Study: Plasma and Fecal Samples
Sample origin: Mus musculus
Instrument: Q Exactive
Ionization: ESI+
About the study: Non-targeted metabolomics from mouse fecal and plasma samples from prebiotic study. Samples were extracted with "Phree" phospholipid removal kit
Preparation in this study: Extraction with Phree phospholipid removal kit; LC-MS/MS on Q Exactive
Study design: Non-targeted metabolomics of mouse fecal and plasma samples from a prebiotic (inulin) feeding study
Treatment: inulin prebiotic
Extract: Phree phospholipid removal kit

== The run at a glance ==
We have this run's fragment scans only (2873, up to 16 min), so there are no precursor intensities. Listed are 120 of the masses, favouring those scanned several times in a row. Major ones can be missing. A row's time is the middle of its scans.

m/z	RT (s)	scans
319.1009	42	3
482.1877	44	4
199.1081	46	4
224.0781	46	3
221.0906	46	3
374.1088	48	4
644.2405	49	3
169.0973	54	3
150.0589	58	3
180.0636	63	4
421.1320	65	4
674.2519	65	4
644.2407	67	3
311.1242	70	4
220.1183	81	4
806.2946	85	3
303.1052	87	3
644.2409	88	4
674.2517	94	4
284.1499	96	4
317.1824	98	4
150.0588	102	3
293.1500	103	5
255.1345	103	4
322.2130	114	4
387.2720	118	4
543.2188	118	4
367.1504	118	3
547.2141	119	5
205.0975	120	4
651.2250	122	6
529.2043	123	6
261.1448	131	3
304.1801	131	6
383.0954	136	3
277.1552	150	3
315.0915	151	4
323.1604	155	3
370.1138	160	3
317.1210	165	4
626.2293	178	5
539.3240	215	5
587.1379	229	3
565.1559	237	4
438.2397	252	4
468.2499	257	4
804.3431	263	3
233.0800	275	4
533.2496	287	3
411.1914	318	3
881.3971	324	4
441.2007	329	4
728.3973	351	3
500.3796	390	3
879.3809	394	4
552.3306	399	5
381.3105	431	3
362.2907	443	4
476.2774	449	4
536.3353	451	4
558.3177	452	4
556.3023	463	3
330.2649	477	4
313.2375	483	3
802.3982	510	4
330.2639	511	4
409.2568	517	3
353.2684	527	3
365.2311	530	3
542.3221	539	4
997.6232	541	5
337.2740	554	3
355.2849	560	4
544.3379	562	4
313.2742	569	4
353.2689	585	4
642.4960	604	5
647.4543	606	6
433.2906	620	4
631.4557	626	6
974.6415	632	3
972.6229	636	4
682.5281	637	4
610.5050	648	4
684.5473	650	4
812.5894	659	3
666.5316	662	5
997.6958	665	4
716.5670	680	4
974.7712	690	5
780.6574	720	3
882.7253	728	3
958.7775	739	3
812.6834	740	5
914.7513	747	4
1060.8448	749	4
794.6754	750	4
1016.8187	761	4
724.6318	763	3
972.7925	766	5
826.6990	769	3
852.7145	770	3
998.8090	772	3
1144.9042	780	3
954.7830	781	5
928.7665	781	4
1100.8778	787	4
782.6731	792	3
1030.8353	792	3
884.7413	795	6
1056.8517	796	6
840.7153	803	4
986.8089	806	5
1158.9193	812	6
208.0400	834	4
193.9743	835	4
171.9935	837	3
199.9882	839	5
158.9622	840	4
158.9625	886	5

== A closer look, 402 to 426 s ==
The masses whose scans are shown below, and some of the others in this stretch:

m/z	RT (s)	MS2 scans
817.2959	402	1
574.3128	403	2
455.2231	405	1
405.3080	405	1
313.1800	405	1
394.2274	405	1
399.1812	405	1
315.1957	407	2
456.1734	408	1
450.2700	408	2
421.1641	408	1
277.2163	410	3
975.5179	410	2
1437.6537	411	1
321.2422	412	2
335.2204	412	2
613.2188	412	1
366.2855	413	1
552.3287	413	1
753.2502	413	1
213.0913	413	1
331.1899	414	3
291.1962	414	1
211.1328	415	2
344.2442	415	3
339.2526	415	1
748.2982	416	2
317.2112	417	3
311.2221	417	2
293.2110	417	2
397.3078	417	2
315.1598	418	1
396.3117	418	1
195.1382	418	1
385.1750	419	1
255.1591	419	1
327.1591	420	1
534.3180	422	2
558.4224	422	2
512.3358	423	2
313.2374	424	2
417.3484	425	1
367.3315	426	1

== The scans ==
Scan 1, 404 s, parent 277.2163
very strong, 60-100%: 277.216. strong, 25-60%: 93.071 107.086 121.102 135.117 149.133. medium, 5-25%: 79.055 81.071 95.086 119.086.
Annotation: Ion formula C18H29O2+; adduct and structure open. Confidence 1.00.
Peak formulas, by exact mass:
- 79.055 = C6H7+
- 81.071 = C6H9+
- 93.071 = C7H9+
- 95.086 = C7H11+
- 107.086 = C8H11+
- 119.086 = C9H11+
- 121.102 = C9H13+
- 135.117 = C10H15+
- 149.133 = C11H17+
- 277.216 = precursor

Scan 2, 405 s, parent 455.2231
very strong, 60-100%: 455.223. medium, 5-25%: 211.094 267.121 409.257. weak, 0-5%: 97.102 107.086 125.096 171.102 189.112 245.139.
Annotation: Small ions: 125.096 C8H13O+, 107.086 C8H11+, 97.102 C7H13+. No confident formula. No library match.

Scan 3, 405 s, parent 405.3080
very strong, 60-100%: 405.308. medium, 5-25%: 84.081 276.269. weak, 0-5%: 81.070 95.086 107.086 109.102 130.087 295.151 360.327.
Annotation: Ion formula probably C22H42N2NaO3+. This ion alone may not settle the call. Confidence 0.77.
Peak formulas, by exact mass:
- 81.070 = C6H9+
- 84.081 = C5H10N+
- 95.086 = C7H11+
- 109.102 = C8H13+
- 130.087 = C6H12NO2+
- 276.269 = C19H34N+
- 405.308 = precursor

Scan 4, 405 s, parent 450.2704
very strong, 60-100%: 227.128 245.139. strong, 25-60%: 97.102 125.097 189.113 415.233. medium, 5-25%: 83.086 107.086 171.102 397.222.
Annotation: Ion formula probably C21H40NO9+.
Peak formulas, by exact mass:
- 83.086 = C6H11+
- 97.102 = C7H13+
- 107.086 = C8H11+
- 125.097 = C8H13O+
- 171.102 = C9H15O3+
- 189.113 = C9H17O4+
- 227.128 = C12H19O4+
- 245.139 = C12H21O5+
- 397.222 = C21H33O7+ (loss of 2 H2O + NH3)
- 415.233 = C21H35O8+ (loss of H2O + NH3)

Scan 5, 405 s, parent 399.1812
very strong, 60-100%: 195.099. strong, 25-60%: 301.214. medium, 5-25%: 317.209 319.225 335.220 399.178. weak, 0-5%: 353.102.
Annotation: C18H32NaO6S+; most likely C18H32O6S as [M+Na]+. No structure assigned. This ion alone may not settle the call. Confidence 0.85.
Peak formulas, by exact mass:
- 195.099 = C9H16NaO3+
- 301.214 = C18H30NaO2+ (loss of H2O4S)
- 317.209 = C18H30NaO3+ (loss of H2O3S)
- 319.225 = C18H32NaO3+ (loss of SO3)
- 335.220 = C18H32NaO4+ (loss of O2S)
- 399.178 = precursor

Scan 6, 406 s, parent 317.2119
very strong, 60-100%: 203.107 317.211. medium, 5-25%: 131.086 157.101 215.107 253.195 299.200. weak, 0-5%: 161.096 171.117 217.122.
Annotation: Ion formula C20H29O3+; adduct and structure open. Confidence 1.00.
Peak formulas, by exact mass:
- 131.086 = C10H11+
- 157.101 = C12H13+
- 161.096 = C11H13O+
- 171.117 = C13H15+
- 203.107 = C13H15O2+
- 215.107 = C14H15O2+
- 217.122 = C14H17O2+
- 253.195 = C19H25+ (loss of CH2O2 + H2O)
- 299.200 = C20H27O2+ (loss of H2O)
- 317.211 = precursor

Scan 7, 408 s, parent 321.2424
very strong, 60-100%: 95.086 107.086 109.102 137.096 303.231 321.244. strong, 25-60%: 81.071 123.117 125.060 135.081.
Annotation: C20H33O3+; most likely C20H32O3 as [M+H]+. No structure assigned. Confidence 0.76.
Peak formulas, by exact mass:
- 81.071 = C6H9+
- 95.086 = C7H11+
- 107.086 = C8H11+
- 109.102 = C8H13+
- 123.117 = C9H15+
- 125.060 = C7H9O2+
- 135.081 = C9H11O+
- 137.096 = C9H13O+
- 303.231 = C20H31O2+ (loss of H2O)
- 321.244 = precursor

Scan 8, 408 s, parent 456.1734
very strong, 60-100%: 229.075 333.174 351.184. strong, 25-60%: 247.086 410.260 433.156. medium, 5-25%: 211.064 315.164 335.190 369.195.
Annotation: Candidate ion formulas, none certain: C18H34NO8S2+ 0.17. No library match.

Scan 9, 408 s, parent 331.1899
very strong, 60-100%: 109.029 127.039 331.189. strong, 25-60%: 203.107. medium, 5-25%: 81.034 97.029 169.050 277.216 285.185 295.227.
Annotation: C18H28NaO4+; most likely C18H28O4 as [M+Na]+. No structure assigned. Confidence 0.81.
Peak formulas, by exact mass:
- 81.034 = C5H5O+
- 97.029 = C5H5O2+
- 109.029 = C6H5O2+
- 127.039 = C6H7O3+
- 169.050 = C8H9O4+
- 203.107 = C13H15O2+
- 331.189 = precursor

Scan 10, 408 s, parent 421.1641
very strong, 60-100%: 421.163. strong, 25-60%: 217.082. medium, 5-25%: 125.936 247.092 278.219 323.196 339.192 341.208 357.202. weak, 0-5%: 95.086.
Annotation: Elutes with scan 5, and the two masses fit one molecule, C18H32O6S, as [M+Na]+ there and [M+2Na-H]+ here. From this scan alone: Ion formula probably C20H34ClO3S2+. Confidence 0.57.
Peak formulas, by exact mass:
- 95.086 = C7H11+
- 217.082 = C11H18ClS+
- 247.092 = C12H20ClOS+
- 339.192 = C20H32ClS+ (loss of H2O3S)
- 341.208 = C20H34ClS+ (loss of SO3)
- 357.202 = C20H34ClOS+ (loss of O2S)
- 421.163 = precursor

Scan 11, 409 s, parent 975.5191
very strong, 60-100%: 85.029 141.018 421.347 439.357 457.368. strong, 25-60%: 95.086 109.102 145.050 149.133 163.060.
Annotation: C48H79O20+; most likely C48H78O20 as [M+H]+. No structure assigned. Confidence 0.93.
Peak formulas, by exact mass:
- 85.029 = C4H5O2+
- 95.086 = C7H11+
- 109.102 = C8H13+
- 141.018 = C6H5O4+
- 145.050 = C6H9O4+
- 149.133 = C11H17+
- 163.060 = C6H11O5+
- 421.347 = C30H45O+
- 439.357 = C30H47O2+
- 457.368 = C30H49O3+

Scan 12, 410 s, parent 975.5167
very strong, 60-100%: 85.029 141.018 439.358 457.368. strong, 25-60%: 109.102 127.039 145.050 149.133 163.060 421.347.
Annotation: Ion formula C48H79O20+; adduct and structure open. Confidence 1.00.
Peak formulas, by exact mass:
- 85.029 = C4H5O2+
- 109.102 = C8H13+
- 127.039 = C6H7O3+
- 141.018 = C6H5O4+
- 145.050 = C6H9O4+
- 149.133 = C11H17+
- 163.060 = C6H11O5+
- 421.347 = C30H45O+
- 439.358 = C30H47O2+
- 457.368 = C30H49O3+

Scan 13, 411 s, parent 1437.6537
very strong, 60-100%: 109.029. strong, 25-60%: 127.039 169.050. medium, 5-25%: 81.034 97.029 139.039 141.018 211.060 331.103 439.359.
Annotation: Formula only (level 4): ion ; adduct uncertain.

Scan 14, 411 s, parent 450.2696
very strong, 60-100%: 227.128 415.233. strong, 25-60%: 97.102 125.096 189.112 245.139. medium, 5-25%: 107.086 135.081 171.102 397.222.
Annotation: Ion formula probably C21H40NO9+.
Peak formulas, by exact mass:
- 97.102 = C7H13+
- 107.086 = C8H11+
- 125.096 = C8H13O+
- 135.081 = C9H11O+
- 171.102 = C9H15O3+
- 189.112 = C9H17O4+
- 227.128 = C12H19O4+
- 245.139 = C12H21O5+
- 397.222 = C21H33O7+ (loss of 2 H2O + NH3)
- 415.233 = C21H35O8+ (loss of H2O + NH3)

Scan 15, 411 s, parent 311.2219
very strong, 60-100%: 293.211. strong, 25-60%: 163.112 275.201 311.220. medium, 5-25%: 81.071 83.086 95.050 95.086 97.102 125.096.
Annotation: Ion formula C18H31O4+; adduct and structure open. Confidence 1.00.
Peak formulas, by exact mass:
- 81.071 = C6H9+
- 83.086 = C6H11+
- 95.050 = C6H7O+
- 95.086 = C7H11+
- 97.102 = C7H13+
- 125.096 = C8H13O+
- 163.112 = C11H15O+
- 275.201 = C18H27O2+ (loss of 2 H2O)
- 293.211 = C18H29O3+ (loss of H2O)
- 311.220 = precursor

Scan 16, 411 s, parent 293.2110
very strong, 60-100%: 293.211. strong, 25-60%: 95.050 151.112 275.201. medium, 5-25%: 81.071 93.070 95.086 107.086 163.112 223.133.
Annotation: Ion formula C18H29O3+; adduct and structure open. Confidence 1.00.
Peak formulas, by exact mass:
- 81.071 = C6H9+
- 93.070 = C7H9+
- 95.050 = C6H7O+
- 95.086 = C7H11+
- 107.086 = C8H11+
- 151.112 = C10H15O+
- 163.112 = C11H15O+
- 223.133 = C13H19O3+ (loss of C5H10)
- 275.201 = C18H27O2+ (loss of H2O)
- 293.211 = precursor

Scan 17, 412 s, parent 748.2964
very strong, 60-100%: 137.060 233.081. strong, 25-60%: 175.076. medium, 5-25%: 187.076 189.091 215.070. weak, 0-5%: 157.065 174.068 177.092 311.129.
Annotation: Candidate ion formulas, none certain: C40H46NO13+ 0.47. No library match.

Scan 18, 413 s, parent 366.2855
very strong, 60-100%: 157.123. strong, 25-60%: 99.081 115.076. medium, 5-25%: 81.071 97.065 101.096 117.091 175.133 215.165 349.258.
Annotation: C18H40NO6+; most likely C18H36O6 as [M+NH4]+. No structure assigned. Confidence 0.94.
Ranked candidates for C18H36O6 [M+NH4]+:
- C=CCOCC(C)OCC(C)OCC(C)OCC(C)OCC(C)O: 0.17
- CC1COC(C)COC(C)COC(C)COC(C)COC(C)CO1: 0.11
- 1,5,9,13,17,21-hexaoxacyclotetracosane, C1COCCCOCCCOCCCOCCCOCCCOC1: 0.07
- C=CCOC(C)COC(C)COC(C)COC(C)COC(C)CO: 0.04
- not listed: 0.61
Peak formulas, by exact mass:
- 81.071 = C6H9+
- 97.065 = C6H9O+
- 99.081 = C6H11O+
- 101.096 = C6H13O+
- 115.076 = C6H11O2+
- 117.091 = C6H13O2+
- 157.123 = C9H17O2+
- 175.133 = C9H19O3+
- 349.258 = C18H37O6+ (loss of NH3)

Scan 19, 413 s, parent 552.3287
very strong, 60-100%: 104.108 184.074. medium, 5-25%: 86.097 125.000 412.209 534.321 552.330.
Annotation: Tentatively the lipid LPC 18:2;O2 (C26H50NO9P, [M+H]+). Confidence 0.91.
Peak formulas, by exact mass:
- 86.097 = C5H12N+
- 104.108 = C5H14NO+
- 125.000 = C2H6O4P+
- 184.074 = C5H15NO4P+
- 412.209 = C17H35NO8P+
- 534.321 = C26H49NO8P+ (loss of H2O)
- 552.330 = precursor

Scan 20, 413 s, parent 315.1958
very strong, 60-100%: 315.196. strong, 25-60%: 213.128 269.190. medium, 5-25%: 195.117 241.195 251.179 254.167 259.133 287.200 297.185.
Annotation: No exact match. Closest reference: 7-oxo-13-epi-pimara-8,15-dien-18-oic acid, C=CC1(C)CCC2=C(C1)C(=O)CC1C(C)(C(=O)O)CCCC21C ([M+H]+ 317.2111), shifted by -2.0157 (-H2). 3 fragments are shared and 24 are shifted. Likely C20H26O3, observed as [M+H]+. Likely change: two fewer hydrogens (one more ring or double bond). The formula is firmer than the structure.
Peak formulas, by exact mass:
- 195.117 = C15H15+
- 213.128 = C15H17O+
- 241.195 = C18H25+ (loss of C2H2O3)
- 251.179 = C19H23+ (loss of CH2O2 + H2O)
- 259.133 = C16H19O3+ (loss of C4H8)
- 269.190 = C19H25O+ (loss of CH2O2)
- 297.185 = C20H25O2+ (loss of H2O)
- 315.196 = precursor

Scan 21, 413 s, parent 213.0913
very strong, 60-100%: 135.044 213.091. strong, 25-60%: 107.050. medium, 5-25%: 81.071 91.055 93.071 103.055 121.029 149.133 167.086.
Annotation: Ion formula C14H13O2+; adduct and structure open. Confidence 1.00.
Peak formulas, by exact mass:
- 81.071 = C6H9+
- 91.055 = C7H7+
- 93.071 = C7H9+
- 103.055 = C8H7+
- 107.050 = C7H7O+
- 121.029 = C7H5O2+ (loss of C7H8)
- 135.044 = C8H7O2+ (loss of C6H6)
- 167.086 = C13H11+ (loss of CH2O2)
- 213.091 = precursor

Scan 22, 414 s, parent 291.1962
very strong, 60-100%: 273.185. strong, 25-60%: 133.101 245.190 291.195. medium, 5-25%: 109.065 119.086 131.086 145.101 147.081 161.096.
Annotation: Ion formula C18H27O3+; adduct and structure open. Confidence 1.00.
Peak formulas, by exact mass:
- 109.065 = C7H9O+
- 119.086 = C9H11+
- 131.086 = C10H11+
- 133.101 = C10H13+
- 145.101 = C11H13+
- 147.081 = C10H11O+
- 161.096 = C11H13O+
- 245.190 = C17H25O+ (loss of CH2O2)
- 273.185 = C18H25O2+ (loss of H2O)
- 291.195 = precursor

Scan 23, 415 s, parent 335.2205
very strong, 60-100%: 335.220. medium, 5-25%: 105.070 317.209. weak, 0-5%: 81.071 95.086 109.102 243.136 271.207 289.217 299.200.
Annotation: Small ions: 105.070 C8H9+, 95.086 C7H11+. Candidate ion formulas, none certain: C18H32NaO4+ 0.11. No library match.

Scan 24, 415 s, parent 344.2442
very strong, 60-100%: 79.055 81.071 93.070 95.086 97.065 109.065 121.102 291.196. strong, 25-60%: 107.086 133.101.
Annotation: Tentatively the lipid FA 18:3;O3 (C18H30O5, [M+NH4]+). Confidence 0.55.
Peak formulas, by exact mass:
- 79.055 = C6H7+
- 81.071 = C6H9+
- 93.070 = C7H9+
- 95.086 = C7H11+
- 97.065 = C6H9O+
- 107.086 = C8H11+
- 109.065 = C7H9O+
- 121.102 = C9H13+
- 133.101 = C10H13+
- 291.196 = C18H27O3+ (loss of 2 H2O + NH3)

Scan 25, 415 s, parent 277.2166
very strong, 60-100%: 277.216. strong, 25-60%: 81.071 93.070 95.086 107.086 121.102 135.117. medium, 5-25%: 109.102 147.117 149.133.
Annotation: Ion formula C18H29O2+; adduct and structure open. Confidence 1.00.
Peak formulas, by exact mass:
- 81.071 = C6H9+
- 93.070 = C7H9+
- 95.086 = C7H11+
- 107.086 = C8H11+
- 109.102 = C8H13+
- 121.102 = C9H13+
- 135.117 = C10H15+
- 147.117 = C11H15+
- 149.133 = C11H17+
- 277.216 = precursor

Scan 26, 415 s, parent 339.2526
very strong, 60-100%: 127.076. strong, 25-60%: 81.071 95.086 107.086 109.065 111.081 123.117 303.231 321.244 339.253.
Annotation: C20H35O4+; most likely C20H34O4 as [M+H]+. No structure assigned. Confidence 0.82.
Peak formulas, by exact mass:
- 81.071 = C6H9+
- 95.086 = C7H11+
- 107.086 = C8H11+
- 109.065 = C7H9O+
- 111.081 = C7H11O+
- 123.117 = C9H15+
- 127.076 = C7H11O2+
- 303.231 = C20H31O2+ (loss of 2 H2O)
- 321.244 = C20H33O3+ (loss of H2O)
- 339.253 = precursor

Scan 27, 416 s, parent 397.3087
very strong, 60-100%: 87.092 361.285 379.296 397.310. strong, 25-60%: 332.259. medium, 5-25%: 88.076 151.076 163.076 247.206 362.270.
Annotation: Ion formula probably C22H41N2O4+. Confidence 0.89.
Peak formulas, by exact mass:
- 87.092 = C4H11N2+
- 88.076 = C4H10NO+
- 151.076 = C9H11O2+
- 163.076 = C10H11O2+
- 247.206 = C17H27O+
- 332.259 = C21H34NO2+
- 361.285 = C22H37N2O2+ (loss of 2 H2O)
- 362.270 = C22H36NO3+ (loss of H2O + NH3)
- 379.296 = C22H39N2O3+ (loss of H2O)
- 397.310 = precursor

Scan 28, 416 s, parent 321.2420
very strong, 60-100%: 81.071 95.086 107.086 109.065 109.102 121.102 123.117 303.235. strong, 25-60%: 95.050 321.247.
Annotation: Appears at about the same time as scan 26, and the two masses fit one molecule, C20H34O4, as [M+H]+ there and [M+H-H2O]+ here. So this ion is probably C20H33O3+.
Peak formulas, by exact mass:
- 81.071 = C6H9+
- 95.050 = C6H7O+
- 95.086 = C7H11+
- 107.086 = C8H11+
- 109.065 = C7H9O+
- 109.102 = C8H13+
- 121.102 = C9H13+
- 123.117 = C9H15+
- 321.247 = precursor

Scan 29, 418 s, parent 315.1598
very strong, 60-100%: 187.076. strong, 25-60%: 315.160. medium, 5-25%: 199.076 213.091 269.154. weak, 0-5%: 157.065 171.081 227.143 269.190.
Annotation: Ion formula C19H23O4+; adduct and structure open. Confidence 1.00.
Peak formulas, by exact mass:
- 187.076 = C12H11O2+
- 199.076 = C13H11O2+
- 213.091 = C14H13O2+
- 227.143 = C16H19O+ (loss of C3H4O3)
- 269.154 = C18H21O2+ (loss of CH2O2)
- 315.160 = precursor

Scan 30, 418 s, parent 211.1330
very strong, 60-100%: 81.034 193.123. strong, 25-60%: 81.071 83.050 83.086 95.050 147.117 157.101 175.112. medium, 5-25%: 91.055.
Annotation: Neutral losses: H2O to 193.123, 2 H2O to 175.112, 3 H2O to 157.101, CH2O2 + H2O to 147.117. Small ions: 147.117 C11H15+, 95.050 C6H7O+, 91.055 C7H7+, 83.086 C6H11+, 83.050 C5H7O+, 81.071 C6H9+, 81.034 C5H5O+. Commonly read as 91.055 (benzyl or tropylium), though other structures fit. No confident formula. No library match.

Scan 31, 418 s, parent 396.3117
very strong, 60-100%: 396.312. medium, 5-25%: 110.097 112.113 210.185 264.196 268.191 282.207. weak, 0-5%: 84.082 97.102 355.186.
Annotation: Ion formula probably C23H42NO4+. Confidence 0.63.
Peak formulas, by exact mass:
- 84.082 = C5H10N+
- 97.102 = C7H13+
- 110.097 = C7H12N+
- 112.113 = C7H14N+
- 210.185 = C13H24NO+
- 264.196 = C16H26NO2+
- 268.191 = C15H26NO3+
- 282.207 = C16H28NO3+
- 396.312 = precursor

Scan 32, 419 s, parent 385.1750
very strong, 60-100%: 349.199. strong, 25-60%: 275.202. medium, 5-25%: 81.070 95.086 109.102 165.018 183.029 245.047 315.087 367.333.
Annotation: Neutral losses: HCl to 349.199. Small ions: 109.102 C8H13+, 95.086 C7H11+, 81.070 C6H9+. No confident formula. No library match.

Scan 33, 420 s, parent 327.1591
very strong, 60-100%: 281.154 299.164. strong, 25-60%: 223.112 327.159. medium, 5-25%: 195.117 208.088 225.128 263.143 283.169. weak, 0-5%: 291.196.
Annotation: Ion formula C20H23O4+; adduct and structure open. Confidence 1.00.
Peak formulas, by exact mass:
- 195.117 = C15H15+
- 223.112 = C16H15O+
- 225.128 = C16H17O+
- 263.143 = C19H19O+ (loss of CH2O2 + H2O)
- 281.154 = C19H21O2+ (loss of CH2O2)
- 283.169 = C19H23O2+ (loss of CO2)
- 299.164 = C19H23O3+ (loss of CO)
- 327.159 = precursor

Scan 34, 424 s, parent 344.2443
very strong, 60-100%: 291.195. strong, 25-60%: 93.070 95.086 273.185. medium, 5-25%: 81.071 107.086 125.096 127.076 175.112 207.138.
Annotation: Tentatively the lipid FA 18:3;O3 (C18H30O5, [M+NH4]+). Confidence 0.54.
Peak formulas, by exact mass:
- 81.071 = C6H9+
- 93.070 = C7H9+
- 95.086 = C7H11+
- 107.086 = C8H11+
- 125.096 = C8H13O+
- 127.076 = C7H11O2+
- 175.112 = C12H15O+
- 273.185 = C18H25O2+
- 291.195 = C18H27O3+ (loss of 2 H2O + NH3)

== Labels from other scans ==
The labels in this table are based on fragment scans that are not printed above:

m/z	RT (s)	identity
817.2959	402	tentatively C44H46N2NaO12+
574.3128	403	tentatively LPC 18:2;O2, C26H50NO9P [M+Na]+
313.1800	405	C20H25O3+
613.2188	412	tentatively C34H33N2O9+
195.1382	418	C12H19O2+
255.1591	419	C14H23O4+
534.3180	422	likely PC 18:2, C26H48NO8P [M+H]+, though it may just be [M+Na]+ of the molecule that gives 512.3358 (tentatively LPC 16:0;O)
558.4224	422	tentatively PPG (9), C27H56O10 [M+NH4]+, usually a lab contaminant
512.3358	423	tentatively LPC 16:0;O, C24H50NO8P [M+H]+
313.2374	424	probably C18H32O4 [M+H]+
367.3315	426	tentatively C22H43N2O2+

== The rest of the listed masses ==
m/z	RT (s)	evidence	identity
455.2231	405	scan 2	unlabelled
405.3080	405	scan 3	tentatively C22H42N2NaO3+
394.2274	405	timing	probably [M+NH4]+ of the molecule that gives 399.1812 (C18H32O6S)
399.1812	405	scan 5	probably C18H32O6S [M+Na]+
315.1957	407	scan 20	probably C20H26O3 [M+H]+
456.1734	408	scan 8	unlabelled
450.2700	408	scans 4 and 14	tentatively C21H40NO9+
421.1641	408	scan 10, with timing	tentatively C20H34ClO3S2+, though it may just be [M+2Na-H]+ of the molecule that gives 399.1812 (C18H32O6S)
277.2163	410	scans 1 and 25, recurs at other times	C18H29O2+ (perhaps background, or a peak's tail)
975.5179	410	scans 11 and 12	probably C48H78O20 [M+H]+
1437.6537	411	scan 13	unlabelled
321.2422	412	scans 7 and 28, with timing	probably [M+H-H2O]+ of the molecule that gives 339.2526 (C20H34O4)
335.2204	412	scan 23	unlabelled
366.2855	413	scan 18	probably C18H36O6 [M+NH4]+
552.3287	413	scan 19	tentatively LPC 18:2;O2, C26H50NO9P [M+H]+
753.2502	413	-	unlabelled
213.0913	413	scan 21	C14H13O2+
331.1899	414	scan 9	probably C18H28O4 [M+Na]+
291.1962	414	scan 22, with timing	probably [M+H-2H2O]+ of the molecule that gives 344.2442 (tentatively FA 18:3;O3)
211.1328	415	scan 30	unlabelled
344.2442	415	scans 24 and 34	tentatively FA 18:3;O3, C18H30O5 [M+NH4]+
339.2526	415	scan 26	probably C20H34O4 [M+H]+
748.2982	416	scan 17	unlabelled
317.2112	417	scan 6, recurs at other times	C20H29O3+ (perhaps background, or a peak's tail)
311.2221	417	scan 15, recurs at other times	C18H31O4+ (perhaps background, or a peak's tail)
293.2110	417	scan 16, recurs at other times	C18H29O3+ (perhaps background, or a peak's tail)
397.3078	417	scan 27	tentatively C22H41N2O4+
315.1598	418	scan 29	C19H23O4+
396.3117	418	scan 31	tentatively C23H42NO4+
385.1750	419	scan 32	unlabelled
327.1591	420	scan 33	C20H23O4+
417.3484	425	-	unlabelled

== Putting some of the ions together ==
- At 405 s, 2 masses probably come from one molecule, C18H32O6S: 399.1812 [M+Na]+ and 394.2274 [M+NH4]+.
- At 415 s, 2 masses probably come from one molecule, tentatively FA 18:3;O3 (C18H30O5): 344.2442 [M+NH4]+ and 291.1962 [M+H-2H2O]+.
- At 415 s, 2 masses probably come from one molecule, C20H34O4: 339.2526 [M+H]+ and 321.2422 [M+H-H2O]+.